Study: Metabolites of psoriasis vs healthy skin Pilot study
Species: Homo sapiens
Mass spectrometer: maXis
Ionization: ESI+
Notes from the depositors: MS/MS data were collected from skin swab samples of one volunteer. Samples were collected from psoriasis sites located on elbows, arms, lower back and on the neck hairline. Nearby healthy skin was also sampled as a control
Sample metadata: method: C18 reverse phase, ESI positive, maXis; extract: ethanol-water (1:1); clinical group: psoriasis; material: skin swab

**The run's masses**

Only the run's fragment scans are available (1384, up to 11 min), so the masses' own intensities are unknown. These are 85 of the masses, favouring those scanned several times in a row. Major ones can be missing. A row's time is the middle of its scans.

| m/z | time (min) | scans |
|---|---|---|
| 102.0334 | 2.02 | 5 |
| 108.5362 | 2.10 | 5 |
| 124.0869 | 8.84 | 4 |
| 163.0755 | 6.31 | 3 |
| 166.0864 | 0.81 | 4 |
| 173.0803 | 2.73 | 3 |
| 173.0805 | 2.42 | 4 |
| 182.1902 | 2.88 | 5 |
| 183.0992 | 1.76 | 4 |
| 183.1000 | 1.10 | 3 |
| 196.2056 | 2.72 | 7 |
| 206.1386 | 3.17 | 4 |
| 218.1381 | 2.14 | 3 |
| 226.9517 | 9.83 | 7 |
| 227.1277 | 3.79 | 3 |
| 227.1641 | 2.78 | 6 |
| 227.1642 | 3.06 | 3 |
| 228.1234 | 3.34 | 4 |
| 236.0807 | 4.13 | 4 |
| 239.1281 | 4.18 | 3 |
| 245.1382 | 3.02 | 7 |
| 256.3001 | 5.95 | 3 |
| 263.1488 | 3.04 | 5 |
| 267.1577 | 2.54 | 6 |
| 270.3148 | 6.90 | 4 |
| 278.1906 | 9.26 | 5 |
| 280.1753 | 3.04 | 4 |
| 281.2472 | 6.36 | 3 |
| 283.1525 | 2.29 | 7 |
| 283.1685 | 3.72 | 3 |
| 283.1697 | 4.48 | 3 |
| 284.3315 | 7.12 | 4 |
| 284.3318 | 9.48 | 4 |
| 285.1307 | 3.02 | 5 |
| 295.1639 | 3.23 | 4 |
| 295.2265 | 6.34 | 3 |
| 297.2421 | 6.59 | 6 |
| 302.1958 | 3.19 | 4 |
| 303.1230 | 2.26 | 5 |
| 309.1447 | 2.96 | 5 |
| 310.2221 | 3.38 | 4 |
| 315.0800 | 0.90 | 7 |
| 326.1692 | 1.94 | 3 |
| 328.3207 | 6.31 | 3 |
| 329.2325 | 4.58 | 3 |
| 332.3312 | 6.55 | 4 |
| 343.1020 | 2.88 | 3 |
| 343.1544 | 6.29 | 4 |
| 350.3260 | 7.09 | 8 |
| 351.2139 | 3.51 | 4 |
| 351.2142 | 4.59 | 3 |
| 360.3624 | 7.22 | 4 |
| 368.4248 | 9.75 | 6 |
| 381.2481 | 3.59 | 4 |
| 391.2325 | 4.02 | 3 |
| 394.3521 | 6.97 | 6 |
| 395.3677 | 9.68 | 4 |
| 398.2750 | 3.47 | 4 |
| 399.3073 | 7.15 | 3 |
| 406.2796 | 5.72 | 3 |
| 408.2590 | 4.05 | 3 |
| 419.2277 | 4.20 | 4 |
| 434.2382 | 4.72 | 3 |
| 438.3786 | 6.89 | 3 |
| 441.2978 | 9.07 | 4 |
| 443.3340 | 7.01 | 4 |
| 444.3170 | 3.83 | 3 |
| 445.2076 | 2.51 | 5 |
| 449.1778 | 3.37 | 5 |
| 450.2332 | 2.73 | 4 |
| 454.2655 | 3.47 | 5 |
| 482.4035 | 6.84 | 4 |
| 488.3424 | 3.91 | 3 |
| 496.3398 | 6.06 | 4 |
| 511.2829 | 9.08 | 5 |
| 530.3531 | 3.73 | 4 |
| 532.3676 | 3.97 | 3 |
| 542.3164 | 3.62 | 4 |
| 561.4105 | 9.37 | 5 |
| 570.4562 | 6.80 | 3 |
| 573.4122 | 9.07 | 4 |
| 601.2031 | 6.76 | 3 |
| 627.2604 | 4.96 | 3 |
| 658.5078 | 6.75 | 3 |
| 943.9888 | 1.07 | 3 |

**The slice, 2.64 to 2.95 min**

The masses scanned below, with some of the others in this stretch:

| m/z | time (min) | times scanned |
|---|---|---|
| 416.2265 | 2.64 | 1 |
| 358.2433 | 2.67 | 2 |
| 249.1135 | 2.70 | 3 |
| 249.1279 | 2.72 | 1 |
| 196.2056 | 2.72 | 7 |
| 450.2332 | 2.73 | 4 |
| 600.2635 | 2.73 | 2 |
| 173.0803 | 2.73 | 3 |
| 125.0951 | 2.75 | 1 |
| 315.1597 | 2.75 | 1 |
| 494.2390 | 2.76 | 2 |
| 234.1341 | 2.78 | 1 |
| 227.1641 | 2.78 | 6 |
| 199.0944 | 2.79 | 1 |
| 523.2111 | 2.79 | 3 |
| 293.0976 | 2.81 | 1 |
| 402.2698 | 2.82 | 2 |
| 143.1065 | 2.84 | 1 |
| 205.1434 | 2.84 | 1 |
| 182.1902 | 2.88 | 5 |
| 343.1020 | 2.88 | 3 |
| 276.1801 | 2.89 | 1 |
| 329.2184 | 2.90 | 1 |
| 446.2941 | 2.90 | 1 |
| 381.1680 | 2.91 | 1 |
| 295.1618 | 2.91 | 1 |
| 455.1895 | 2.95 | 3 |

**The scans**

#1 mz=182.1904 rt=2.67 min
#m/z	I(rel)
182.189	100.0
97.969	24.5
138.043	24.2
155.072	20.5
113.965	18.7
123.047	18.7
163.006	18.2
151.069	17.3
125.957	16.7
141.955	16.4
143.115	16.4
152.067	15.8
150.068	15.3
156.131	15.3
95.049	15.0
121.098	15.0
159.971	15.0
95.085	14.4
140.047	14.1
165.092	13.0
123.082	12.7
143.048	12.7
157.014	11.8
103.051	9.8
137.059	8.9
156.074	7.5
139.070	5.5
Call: Tentative composition C12H24N+. Much of the strong signal is not assigned to this ion.

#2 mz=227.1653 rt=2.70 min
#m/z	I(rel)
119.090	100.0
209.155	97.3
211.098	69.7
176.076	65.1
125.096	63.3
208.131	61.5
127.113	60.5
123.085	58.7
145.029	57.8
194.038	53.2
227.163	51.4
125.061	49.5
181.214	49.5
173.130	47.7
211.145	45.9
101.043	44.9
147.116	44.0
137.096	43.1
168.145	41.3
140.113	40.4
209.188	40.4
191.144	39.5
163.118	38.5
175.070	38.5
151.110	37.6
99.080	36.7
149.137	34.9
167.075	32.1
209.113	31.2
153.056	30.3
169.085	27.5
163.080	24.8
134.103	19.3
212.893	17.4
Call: The ion is C13H23O3+. This scan alone may not settle the call. Much of the strong signal is not assigned to this ion.

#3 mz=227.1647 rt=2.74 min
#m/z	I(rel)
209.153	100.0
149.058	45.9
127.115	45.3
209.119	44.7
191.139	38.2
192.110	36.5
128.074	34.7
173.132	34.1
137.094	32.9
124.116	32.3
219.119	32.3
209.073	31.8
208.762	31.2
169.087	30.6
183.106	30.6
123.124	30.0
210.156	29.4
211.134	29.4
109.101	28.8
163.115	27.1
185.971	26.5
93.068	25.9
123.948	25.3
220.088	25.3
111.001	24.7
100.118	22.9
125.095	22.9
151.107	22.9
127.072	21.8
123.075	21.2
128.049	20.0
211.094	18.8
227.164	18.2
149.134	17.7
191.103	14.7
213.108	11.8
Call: The ion is C13H23O3+. Much of the strong signal is not assigned to this ion.

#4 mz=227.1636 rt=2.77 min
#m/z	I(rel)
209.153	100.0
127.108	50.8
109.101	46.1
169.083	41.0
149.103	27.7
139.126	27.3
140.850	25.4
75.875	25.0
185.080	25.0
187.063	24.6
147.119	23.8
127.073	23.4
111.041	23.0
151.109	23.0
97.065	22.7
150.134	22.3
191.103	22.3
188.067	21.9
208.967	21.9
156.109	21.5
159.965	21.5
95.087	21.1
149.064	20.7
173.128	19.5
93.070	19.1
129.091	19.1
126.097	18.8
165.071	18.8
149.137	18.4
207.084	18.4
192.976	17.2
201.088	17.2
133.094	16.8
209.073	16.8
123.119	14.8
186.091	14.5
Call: The ion is C13H23O3+. This scan alone may not settle the call. Much of the strong signal is not assigned to this ion.

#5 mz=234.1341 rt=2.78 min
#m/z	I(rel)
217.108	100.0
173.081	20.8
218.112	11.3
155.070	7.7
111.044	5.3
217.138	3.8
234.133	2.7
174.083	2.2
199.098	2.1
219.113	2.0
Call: The ion is C10H20NO5+.
Assigned peaks:
- 234.133: C10H20NO5+ (precursor)
- 217.108: C10H17O5+ loss of NH3
- 173.081: C8H13O4+ loss of C2H7NO
- 155.070: C8H11O3+
- 111.044: C6H7O2+

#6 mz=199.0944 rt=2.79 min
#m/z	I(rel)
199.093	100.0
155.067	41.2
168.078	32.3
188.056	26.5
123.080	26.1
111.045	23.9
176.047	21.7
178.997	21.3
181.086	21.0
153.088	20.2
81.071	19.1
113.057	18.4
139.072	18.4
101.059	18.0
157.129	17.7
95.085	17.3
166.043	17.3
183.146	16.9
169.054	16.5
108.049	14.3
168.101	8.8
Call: Tentative composition C8H16NaO4+.

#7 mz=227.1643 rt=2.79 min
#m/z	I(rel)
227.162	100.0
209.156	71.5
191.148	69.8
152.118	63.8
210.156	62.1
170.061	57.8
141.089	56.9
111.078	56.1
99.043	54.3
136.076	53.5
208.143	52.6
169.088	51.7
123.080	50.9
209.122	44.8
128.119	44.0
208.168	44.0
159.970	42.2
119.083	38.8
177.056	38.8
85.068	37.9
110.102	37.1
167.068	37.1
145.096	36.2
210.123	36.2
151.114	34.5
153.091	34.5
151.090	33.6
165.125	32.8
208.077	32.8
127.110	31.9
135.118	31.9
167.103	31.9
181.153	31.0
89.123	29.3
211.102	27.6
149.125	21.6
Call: Small ions: 152.118 C8H14N3+.

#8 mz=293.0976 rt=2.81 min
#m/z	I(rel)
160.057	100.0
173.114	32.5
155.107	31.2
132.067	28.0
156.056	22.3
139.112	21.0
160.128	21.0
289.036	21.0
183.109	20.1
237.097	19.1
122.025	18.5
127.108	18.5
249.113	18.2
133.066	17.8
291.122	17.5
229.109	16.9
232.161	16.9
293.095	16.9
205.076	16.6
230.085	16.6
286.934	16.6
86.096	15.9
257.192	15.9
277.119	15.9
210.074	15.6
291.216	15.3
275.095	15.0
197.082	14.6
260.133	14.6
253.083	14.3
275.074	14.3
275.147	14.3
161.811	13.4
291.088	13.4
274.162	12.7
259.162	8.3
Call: Tentative composition C10H17N2O8+.

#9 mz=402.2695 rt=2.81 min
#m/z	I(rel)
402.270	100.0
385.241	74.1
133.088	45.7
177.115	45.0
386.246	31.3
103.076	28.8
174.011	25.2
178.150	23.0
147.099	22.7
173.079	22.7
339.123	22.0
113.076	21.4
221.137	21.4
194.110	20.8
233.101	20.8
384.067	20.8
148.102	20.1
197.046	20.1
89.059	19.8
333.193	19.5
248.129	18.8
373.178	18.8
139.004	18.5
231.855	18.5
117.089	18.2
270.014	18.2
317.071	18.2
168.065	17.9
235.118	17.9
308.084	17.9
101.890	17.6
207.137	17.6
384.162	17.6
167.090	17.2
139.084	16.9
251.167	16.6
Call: Losses from the precursor: NH3 to 385.241. Small ions: 168.065 C8H10NO3+, 103.076 C5H11O2+, 89.059 C4H9O2+. Commonly read as 89.059 (polyethylene glycol unit), though other structures fit.

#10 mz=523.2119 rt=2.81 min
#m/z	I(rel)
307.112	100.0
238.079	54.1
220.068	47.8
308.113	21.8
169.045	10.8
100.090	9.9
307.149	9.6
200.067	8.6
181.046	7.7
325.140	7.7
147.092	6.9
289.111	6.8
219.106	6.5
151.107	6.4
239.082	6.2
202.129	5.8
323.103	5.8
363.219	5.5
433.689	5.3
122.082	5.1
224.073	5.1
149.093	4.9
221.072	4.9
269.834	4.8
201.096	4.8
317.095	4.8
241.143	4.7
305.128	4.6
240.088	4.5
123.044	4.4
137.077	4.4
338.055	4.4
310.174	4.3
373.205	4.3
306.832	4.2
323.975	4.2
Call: Small ions: 151.107 C5H15N2O3+, 147.092 C9H11N2+.

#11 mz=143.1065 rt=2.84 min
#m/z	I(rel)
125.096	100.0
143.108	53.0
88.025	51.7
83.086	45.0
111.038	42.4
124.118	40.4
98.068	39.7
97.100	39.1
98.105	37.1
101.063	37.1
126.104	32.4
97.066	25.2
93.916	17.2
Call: Losses from the precursor: H2O to 125.096, CH2O2 to 97.100, C2H4O2 to 83.086. Small ions: 125.096 C8H13O+, 83.086 C6H11+.

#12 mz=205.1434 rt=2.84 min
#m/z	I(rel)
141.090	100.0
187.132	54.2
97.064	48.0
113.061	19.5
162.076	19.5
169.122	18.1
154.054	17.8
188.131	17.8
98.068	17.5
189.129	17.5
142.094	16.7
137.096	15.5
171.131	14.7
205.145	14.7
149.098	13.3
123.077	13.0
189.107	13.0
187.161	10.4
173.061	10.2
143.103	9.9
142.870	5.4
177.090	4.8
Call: The ion is C10H21O4+. This scan alone may not settle the call.

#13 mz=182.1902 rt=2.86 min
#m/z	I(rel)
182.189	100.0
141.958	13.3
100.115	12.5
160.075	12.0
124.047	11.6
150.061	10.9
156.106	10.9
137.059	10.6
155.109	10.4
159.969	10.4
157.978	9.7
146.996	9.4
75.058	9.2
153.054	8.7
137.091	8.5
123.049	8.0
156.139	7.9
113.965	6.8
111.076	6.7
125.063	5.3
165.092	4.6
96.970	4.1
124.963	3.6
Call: Tentative composition C12H24N+. This scan alone may not settle the call.

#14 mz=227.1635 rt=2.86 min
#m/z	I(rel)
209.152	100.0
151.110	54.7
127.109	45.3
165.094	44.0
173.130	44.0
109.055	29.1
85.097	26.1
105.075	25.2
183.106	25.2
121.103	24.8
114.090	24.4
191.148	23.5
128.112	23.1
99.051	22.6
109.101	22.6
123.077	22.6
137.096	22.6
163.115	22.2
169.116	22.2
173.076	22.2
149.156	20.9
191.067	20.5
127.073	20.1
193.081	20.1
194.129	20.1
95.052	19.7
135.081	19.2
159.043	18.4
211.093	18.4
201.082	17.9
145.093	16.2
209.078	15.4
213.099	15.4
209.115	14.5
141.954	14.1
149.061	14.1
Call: Tentative composition C13H23O3+. This scan alone may not settle the call. Much of the strong signal is not assigned to this ion.

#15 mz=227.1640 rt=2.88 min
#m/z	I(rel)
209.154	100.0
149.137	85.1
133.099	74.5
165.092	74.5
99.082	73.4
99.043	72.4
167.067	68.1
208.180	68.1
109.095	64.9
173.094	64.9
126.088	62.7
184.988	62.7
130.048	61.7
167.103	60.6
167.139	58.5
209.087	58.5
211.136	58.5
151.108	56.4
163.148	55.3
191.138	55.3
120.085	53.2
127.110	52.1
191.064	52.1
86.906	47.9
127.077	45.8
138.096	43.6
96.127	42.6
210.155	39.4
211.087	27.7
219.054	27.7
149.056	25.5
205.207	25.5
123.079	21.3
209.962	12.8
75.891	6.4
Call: Tentative composition C13H23O3+. Much of the strong signal is not assigned to this ion.

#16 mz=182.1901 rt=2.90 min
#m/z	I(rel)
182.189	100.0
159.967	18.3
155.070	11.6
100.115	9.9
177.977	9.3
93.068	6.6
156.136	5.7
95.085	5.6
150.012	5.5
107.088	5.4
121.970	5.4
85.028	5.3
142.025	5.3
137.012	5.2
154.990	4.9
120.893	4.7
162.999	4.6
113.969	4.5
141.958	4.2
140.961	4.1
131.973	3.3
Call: Tentative composition C12H24N+. This scan alone may not settle the call.

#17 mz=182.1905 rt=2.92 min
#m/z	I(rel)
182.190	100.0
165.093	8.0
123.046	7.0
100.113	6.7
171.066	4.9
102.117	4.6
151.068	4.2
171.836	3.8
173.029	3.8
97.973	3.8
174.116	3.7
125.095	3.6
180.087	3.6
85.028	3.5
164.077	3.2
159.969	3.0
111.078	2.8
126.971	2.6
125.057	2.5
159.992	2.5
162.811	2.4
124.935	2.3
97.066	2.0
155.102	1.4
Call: Tentative composition C12H24N+.

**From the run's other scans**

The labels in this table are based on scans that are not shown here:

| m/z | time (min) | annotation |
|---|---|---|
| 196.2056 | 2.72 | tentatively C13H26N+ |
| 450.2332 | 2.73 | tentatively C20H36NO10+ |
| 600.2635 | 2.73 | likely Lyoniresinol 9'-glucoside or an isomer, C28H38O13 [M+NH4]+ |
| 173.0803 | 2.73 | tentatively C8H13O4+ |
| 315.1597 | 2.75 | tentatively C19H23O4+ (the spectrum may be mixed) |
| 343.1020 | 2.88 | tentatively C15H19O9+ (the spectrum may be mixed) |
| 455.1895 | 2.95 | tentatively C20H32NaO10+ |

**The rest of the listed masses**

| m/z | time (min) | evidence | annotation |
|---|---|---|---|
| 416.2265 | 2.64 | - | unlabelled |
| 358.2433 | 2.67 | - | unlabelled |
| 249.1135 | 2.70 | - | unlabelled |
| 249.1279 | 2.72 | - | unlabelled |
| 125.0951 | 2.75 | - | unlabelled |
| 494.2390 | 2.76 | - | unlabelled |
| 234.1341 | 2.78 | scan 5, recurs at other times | C10H20NO5+ (perhaps background, or a peak's tail) |
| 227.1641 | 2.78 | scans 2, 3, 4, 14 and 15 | probably C13H23O3+ (the spectrum may be mixed) |
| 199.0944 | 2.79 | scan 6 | tentatively C8H16NaO4+ |
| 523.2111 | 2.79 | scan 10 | unlabelled |
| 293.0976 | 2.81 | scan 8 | tentatively C10H17N2O8+ |
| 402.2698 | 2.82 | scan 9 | unlabelled |
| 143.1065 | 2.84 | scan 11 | unlabelled |
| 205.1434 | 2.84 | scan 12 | probably C10H21O4+ |
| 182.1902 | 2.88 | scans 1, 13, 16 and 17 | tentatively C12H24N+ (the spectrum may be mixed) |
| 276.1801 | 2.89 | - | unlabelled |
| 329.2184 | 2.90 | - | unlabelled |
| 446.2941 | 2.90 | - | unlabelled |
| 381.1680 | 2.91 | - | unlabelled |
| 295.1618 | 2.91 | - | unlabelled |